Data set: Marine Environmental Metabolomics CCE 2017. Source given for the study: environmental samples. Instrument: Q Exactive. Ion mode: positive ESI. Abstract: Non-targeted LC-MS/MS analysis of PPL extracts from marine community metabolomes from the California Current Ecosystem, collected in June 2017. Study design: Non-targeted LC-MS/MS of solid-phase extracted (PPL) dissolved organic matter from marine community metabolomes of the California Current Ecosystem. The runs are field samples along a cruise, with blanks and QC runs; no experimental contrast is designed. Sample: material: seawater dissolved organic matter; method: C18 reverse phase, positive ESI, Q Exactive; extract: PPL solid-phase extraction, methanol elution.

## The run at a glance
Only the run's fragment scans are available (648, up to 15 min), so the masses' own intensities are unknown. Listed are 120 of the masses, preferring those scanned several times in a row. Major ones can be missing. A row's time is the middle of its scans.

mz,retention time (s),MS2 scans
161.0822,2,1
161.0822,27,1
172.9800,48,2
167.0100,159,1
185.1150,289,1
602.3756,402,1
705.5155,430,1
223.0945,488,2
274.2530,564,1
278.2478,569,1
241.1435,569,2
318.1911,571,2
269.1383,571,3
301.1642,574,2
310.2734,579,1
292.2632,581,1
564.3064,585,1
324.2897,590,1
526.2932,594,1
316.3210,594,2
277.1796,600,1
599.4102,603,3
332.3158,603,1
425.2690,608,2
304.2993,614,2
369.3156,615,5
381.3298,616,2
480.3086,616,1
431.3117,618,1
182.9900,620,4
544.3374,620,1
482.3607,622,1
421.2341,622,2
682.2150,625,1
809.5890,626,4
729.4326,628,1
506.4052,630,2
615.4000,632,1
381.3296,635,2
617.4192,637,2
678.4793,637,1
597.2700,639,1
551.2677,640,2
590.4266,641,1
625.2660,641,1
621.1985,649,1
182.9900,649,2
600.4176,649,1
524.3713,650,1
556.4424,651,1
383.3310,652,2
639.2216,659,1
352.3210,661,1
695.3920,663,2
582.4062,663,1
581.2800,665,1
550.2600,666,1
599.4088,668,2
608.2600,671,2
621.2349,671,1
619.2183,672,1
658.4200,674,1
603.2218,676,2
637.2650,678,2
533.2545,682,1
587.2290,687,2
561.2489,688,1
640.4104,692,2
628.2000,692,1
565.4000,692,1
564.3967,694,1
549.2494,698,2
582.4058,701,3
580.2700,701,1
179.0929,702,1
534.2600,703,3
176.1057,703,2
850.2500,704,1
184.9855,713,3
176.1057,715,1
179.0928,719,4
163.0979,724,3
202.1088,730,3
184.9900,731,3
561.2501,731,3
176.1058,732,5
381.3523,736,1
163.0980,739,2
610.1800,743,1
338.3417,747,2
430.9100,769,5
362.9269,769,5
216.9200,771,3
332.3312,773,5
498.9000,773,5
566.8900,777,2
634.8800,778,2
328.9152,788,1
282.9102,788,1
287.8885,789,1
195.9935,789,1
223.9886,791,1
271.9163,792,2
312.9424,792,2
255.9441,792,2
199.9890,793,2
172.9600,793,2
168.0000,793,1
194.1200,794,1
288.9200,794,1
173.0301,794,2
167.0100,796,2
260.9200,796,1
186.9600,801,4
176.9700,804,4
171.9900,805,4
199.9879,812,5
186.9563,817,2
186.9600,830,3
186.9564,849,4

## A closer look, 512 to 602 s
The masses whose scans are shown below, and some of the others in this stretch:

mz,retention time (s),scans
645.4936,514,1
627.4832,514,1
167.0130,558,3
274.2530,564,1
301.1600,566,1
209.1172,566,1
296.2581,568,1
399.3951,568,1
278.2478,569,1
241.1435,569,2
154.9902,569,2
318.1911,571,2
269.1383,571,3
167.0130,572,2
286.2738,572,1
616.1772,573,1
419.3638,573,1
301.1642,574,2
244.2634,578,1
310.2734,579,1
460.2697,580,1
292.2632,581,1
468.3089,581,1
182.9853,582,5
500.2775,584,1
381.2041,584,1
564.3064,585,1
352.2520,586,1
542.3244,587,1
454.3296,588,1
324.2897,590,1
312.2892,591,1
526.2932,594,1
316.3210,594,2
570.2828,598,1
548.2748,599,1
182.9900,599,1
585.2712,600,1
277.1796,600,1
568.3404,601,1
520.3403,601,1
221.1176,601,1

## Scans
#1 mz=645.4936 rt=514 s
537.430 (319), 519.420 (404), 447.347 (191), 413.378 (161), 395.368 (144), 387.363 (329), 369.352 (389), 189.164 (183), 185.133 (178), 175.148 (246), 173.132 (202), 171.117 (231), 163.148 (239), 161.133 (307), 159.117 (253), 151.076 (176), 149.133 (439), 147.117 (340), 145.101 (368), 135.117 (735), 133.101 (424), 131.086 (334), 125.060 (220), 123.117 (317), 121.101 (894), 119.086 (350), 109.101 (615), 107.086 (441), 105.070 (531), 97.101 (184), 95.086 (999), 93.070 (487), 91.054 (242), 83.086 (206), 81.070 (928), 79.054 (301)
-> Ion formula probably C36H69O9+. Another ion of the same compound would help confirm this. Estimated probability 0.78.
Fragment ions: 189.164 C14H21+ | 185.133 C14H17+ | 175.148 C13H19+ | 173.132 C13H17+ | 171.117 C13H15+ | 163.148 C12H19+ | 161.133 C12H17+ | 159.117 C12H15+ | 151.076 C9H11O2+ | 149.133 C11H17+ | 147.117 C11H15+ | 145.101 C11H13+ | 135.117 C10H15+ | 133.101 C10H13+ | 131.086 C10H11+ | 125.060 C7H9O2+ | 123.117 C9H15+ | 121.101 C9H13+ | 119.086 C9H11+ | 109.101 C8H13+ | 107.086 C8H11+ | 105.070 C8H9+ | 97.101 C7H13+ | 95.086 C7H11+ | 93.070 C7H9+ | 91.054 C7H7+ | 83.086 C6H11+ | 81.070 C6H9+ | 79.054 C6H7+

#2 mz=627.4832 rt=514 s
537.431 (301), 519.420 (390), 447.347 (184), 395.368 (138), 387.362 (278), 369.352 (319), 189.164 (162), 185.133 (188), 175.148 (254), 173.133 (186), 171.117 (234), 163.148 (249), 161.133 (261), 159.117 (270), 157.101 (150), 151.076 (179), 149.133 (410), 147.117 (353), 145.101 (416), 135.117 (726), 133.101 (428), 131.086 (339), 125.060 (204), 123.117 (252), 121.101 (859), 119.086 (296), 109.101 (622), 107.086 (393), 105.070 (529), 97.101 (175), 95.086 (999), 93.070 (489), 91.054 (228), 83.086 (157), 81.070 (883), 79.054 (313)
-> Ion C36H67O8+, likely [M+H]+ of C36H66O8; structure open. Estimated probability 0.84.
Fragment ions: 537.431 C36H57O3+ | 387.362 C27H47O+ | 189.164 C14H21+ | 185.133 C14H17+ | 175.148 C13H19+ | 173.133 C13H17+ | 171.117 C13H15+ | 163.148 C12H19+ | 161.133 C12H17+ | 159.117 C12H15+ | 157.101 C12H13+ | 151.076 C9H11O2+ | 149.133 C11H17+ | 147.117 C11H15+ | 145.101 C11H13+ | 135.117 C10H15+ | 133.101 C10H13+ | 131.086 C10H11+ | 125.060 C7H9O2+ | 123.117 C9H15+ | 121.101 C9H13+ | 119.086 C9H11+ | 109.101 C8H13+ | 107.086 C8H11+ | 105.070 C8H9+ | 97.101 C7H13+ | 95.086 C7H11+ | 93.070 C7H9+ | 91.054 C7H7+ | 83.086 C6H11+ | 81.070 C6H9+ | 79.054 C6H7+

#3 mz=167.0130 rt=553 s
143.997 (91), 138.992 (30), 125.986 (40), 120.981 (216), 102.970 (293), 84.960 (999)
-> Likely inorganic or metal-containing ion. Estimated probability 0.80.

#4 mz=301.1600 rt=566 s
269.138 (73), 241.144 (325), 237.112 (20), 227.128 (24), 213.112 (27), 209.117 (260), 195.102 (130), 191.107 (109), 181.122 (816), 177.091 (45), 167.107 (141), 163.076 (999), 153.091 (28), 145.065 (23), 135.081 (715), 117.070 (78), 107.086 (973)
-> Ion formula probably C14H18N7O+. The selected precursor is its M+1 isotope peak.

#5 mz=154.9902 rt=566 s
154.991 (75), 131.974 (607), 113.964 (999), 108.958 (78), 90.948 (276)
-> Likely inorganic or metal-containing ion. Estimated probability 0.80.

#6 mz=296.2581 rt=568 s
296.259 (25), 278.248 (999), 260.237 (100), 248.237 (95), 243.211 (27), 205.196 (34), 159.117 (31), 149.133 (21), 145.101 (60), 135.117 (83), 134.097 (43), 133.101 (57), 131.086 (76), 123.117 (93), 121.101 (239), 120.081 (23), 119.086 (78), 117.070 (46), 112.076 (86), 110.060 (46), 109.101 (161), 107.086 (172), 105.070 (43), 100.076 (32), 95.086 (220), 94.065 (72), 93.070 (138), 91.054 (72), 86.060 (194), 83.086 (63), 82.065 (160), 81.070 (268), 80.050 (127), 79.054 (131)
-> Tentatively the lipid SPB 18:3;O2 (C18H33NO2, [M+H]+). Estimated probability 0.63.
Fragment ions: 296.259 precursor | 278.248 C18H32NO+ | 260.237 C18H30N+ | 248.237 C17H30N+ | 145.101 C11H13+ | 135.117 C10H15+ | 134.097 C9H12N+ | 133.101 C10H13+ | 131.086 C10H11+ | 123.117 C9H15+ | 121.101 C9H13+ | 119.086 C9H11+ | 117.070 C9H9+ | 112.076 C6H10NO+ | 110.060 C6H8NO+ | 109.101 C8H13+ | 107.086 C8H11+ | 105.070 C8H9+ | 95.086 C7H11+ | 94.065 C6H8N+ | 93.070 C7H9+ | 91.054 C7H7+ | 86.060 C4H8NO+ | 83.086 C6H11+ | 82.065 C5H8N+ | 81.070 C6H9+ | 80.050 C5H6N+ | 79.054 C6H7+

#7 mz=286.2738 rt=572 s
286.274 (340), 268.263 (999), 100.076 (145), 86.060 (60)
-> Ion C17H36NO2+, likely [M+H]+ of C17H35NO2; structure open. Estimated probability 0.89.
Fragment ions: 286.274 precursor | 268.263 C17H34NO+ | 100.076 C5H10NO+ | 86.060 C4H8NO+

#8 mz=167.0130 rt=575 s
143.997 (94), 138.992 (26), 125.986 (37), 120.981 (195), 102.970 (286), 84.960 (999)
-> Likely inorganic or metal-containing ion. Estimated probability 0.80.

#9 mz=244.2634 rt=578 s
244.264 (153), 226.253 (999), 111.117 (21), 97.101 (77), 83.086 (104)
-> Tentatively the lipid SPB 15:0;O (C15H33NO, [M+H]+). Estimated probability 0.59.
Fragment ions: 244.264 precursor | 226.253 C15H32N+ | 97.101 C7H13+ | 83.086 C6H11+

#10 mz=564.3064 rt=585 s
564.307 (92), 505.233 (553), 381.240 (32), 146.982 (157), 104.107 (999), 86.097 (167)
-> Tentatively the lipid LPC 20:5 (C28H48NO7P, [M+Na]+). Estimated probability 0.51.
Fragment ions: 564.307 precursor | 505.233 C25H39NaO7P+ | 146.982 C2H5NaO4P+ | 104.107 C5H14NO+ | 86.097 C5H12N+

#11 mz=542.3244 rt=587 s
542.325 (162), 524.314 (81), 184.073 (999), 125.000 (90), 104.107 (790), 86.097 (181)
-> Appears at about the same time as scan 10, and together they fit one molecule, C28H48NO7P, as [M+Na]+ there and [M+H]+ here. Level 3: LPC 20:5 | C28H48NO7P | [M+H]+.
Fragment ions: 542.325 precursor | 524.314 C28H47NO6P+ | 184.073 C5H15NO4P+ | 125.000 C2H6O4P+ | 104.107 C5H14NO+ | 86.097 C5H12N+

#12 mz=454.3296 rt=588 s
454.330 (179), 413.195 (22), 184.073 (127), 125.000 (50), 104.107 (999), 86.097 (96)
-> Likely the lipid LPC O-14:0 (C22H48NO6P, [M+H]+). Estimated probability 0.80.
Fragment ions: 454.330 precursor | 184.073 C5H15NO4P+ | 125.000 C2H6O4P+ | 104.107 C5H14NO+ | 86.097 C5H12N+

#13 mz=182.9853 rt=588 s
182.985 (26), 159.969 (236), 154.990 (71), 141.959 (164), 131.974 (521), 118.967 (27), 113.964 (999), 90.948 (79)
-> Likely inorganic or metal-containing ion. Estimated probability 0.80.

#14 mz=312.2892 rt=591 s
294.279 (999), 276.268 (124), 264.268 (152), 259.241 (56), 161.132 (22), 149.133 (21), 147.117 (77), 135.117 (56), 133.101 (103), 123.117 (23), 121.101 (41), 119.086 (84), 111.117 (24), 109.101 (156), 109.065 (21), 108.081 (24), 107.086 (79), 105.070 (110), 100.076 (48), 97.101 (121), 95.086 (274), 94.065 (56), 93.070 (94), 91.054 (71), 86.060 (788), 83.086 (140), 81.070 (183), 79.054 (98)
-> Tentatively the lipid SPB 19:2;O2 (C19H37NO2, [M+H]+). Estimated probability 0.86.
Fragment ions: 294.279 C19H36NO+ | 264.268 C18H34N+ | 259.241 C19H31+ | 147.117 C11H15+ | 135.117 C10H15+ | 133.101 C10H13+ | 121.101 C9H13+ | 119.086 C9H11+ | 109.101 C8H13+ | 107.086 C8H11+ | 105.070 C8H9+ | 100.076 C5H10NO+ | 97.101 C7H13+ | 95.086 C7H11+ | 94.065 C6H8N+ | 93.070 C7H9+ | 91.054 C7H7+ | 86.060 C4H8NO+ | 83.086 C6H11+ | 81.070 C6H9+ | 79.054 C6H7+

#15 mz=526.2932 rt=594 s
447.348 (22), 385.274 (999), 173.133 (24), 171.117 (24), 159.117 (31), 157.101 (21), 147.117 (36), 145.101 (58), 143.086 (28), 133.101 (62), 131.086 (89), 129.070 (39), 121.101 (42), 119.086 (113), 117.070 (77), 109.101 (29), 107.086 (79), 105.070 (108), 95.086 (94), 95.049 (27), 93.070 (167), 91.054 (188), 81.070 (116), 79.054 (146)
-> Fragments are those of a lysophosphatidylethanolamine. Mass fits LPE 22:6, C27H44NO7P, as [M+H]+.
Fragment ions: 385.274 C25H37O3+ | 145.101 C11H13+ | 133.101 C10H13+ | 131.086 C10H11+ | 121.101 C9H13+ | 119.086 C9H11+ | 117.070 C9H9+ | 107.086 C8H11+ | 105.070 C8H9+ | 95.086 C7H11+ | 93.070 C7H9+ | 91.054 C7H7+ | 81.070 C6H9+ | 79.054 C6H7+

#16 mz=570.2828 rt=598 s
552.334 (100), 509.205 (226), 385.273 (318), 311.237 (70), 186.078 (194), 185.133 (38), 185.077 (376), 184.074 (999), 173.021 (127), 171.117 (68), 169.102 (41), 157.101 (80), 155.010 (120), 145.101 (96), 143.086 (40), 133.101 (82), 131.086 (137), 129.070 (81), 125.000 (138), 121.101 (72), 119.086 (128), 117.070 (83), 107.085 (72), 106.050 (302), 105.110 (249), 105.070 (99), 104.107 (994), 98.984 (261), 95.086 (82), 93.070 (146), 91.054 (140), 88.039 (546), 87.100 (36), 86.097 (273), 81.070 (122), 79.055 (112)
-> Tentatively the lipid LPS 22:6 (C28H44NO9P, [M+H]+). Estimated probability 0.52.
Fragment ions: 385.273 C25H37O3+ | 311.237 C22H31O+ | 184.074 C5H15NO4P+ | 173.021 C3H10O6P+ | 171.117 C13H15+ | 169.102 C13H13+ | 157.101 C12H13+ | 155.010 C3H8O5P+ | 145.101 C11H13+ | 143.086 C11H11+ | 133.101 C10H13+ | 131.086 C10H11+ | 129.070 C10H9+ | 125.000 C2H6O4P+ | 121.101 C9H13+ | 119.086 C9H11+ | 117.070 C9H9+ | 107.085 C8H11+ | 106.050 C3H8NO3+ | 105.070 C8H9+ | 104.107 C5H14NO+ | 98.984 H4O4P+ | 95.086 C7H11+ | 93.070 C7H9+ | 91.054 C7H7+ | 88.039 C3H6NO2+ | 86.097 C5H12N+ | 81.070 C6H9+ | 79.055 C6H7+

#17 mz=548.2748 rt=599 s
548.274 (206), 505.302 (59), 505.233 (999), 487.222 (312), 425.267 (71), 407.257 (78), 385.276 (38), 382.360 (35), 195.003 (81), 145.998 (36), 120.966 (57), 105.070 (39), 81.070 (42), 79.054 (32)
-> Appears at about the same time as scan 15, and the two masses fit one molecule, C27H44NO7P, as [M+H]+ there and [M+Na]+ here. Likely the lipid LPE 22:6 (C27H44NO7P, [M+Na]+). Estimated probability 0.77.
Fragment ions: 548.274 precursor | 505.233 C25H39NaO7P+ | 487.222 C25H37NaO6P+ | 195.003 C3H9NaO6P+ | 81.070 C6H9+

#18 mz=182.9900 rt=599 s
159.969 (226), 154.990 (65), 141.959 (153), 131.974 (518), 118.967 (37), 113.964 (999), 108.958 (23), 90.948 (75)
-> Likely inorganic or metal-containing ion. Estimated probability 0.80.

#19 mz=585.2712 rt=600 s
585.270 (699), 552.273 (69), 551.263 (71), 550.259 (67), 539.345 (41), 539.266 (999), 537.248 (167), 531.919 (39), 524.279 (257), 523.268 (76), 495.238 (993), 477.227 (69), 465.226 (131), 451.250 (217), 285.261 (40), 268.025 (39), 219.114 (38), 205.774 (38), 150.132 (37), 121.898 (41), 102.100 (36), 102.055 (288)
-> Ion formula probably C33H37N4O6+. Another ion of the same compound would help confirm this. Estimated probability 0.55.
Fragment ions: 585.270 precursor | 539.266 C32H35N4O4+ | 524.279 C32H36N4O3+• | 495.238 C27H33N3O6+• | 477.227 C29H33O6+ | 465.226 C26H31N3O5+• | 451.250 C29H31N4O+ | 102.055 C4H8NO2+

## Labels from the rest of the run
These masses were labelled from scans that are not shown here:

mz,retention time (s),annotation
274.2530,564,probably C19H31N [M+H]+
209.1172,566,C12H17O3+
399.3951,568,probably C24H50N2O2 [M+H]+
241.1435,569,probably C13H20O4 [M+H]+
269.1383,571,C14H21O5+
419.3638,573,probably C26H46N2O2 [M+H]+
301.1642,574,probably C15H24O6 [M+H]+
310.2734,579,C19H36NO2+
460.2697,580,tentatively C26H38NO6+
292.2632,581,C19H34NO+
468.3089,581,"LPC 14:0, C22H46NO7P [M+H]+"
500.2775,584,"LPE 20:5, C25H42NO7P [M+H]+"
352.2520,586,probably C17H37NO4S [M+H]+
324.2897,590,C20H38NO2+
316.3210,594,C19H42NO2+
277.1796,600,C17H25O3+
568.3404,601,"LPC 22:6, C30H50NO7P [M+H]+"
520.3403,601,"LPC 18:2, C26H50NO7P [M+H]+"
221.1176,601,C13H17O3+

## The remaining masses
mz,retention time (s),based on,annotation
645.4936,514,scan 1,tentatively C36H69O9+
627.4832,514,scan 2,probably C36H66O8 [M+H]+
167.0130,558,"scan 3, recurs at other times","probably an inorganic or metal-containing ion (perhaps background, or a peak's tail)"
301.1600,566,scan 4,perhaps an isotope peak of C14H18N7O+
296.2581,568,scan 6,"tentatively SPB 18:3;O2, C18H33NO2 [M+H]+"
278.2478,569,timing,probably [M+H-H2O]+ of the molecule that gives 296.2581 (tentatively SPB 18:3;O2)
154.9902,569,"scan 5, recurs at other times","probably an inorganic or metal-containing ion (perhaps background, or a peak's tail)"
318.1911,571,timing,probably [M+NH4]+ of the molecule that gives 301.1642 (C15H24O6)
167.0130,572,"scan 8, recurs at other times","probably an inorganic or metal-containing ion (perhaps background, or a peak's tail)"
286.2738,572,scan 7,probably C17H35NO2 [M+H]+
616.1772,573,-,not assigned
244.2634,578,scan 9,"tentatively SPB 15:0;O, C15H33NO [M+H]+"
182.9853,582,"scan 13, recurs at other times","probably an inorganic or metal-containing ion (perhaps background, or a peak's tail)"
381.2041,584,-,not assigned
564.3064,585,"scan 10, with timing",probably [M+Na]+ of the molecule that gives 542.3244 (LPC 20:5)
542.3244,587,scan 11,"LPC 20:5, C28H48NO7P [M+H]+"
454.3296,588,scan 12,"likely LPC O-14:0, C22H48NO6P [M+H]+"
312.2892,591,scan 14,"tentatively SPB 19:2;O2, C19H37NO2 [M+H]+"
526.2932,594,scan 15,"LPE 22:6, C27H44NO7P [M+H]+"
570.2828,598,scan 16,"tentatively LPS 22:6, C28H44NO9P [M+H]+"
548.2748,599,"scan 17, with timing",probably [M+Na]+ of the molecule that gives 526.2932 (LPE 22:6)
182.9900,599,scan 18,probably an inorganic or metal-containing ion
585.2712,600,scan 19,tentatively C33H37N4O6+

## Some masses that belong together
- At 568 s, 2 masses probably come from one molecule, tentatively SPB 18:3;O2 (C18H33NO2): 296.2581 [M+H]+ and 278.2478 [M+H-H2O]+.
- At 574 s, 2 masses probably come from one molecule, C15H24O6: 301.1642 [M+H]+ and 318.1911 [M+NH4]+.
- At 587 s, 2 masses probably come from one molecule, LPC 20:5 (C28H48NO7P): 542.3244 [M+H]+ and 564.3064 [M+Na]+.
- At 594 s, 2 masses probably come from one molecule, LPE 22:6 (C27H44NO7P): 526.2932 [M+H]+ and 548.2748 [M+Na]+.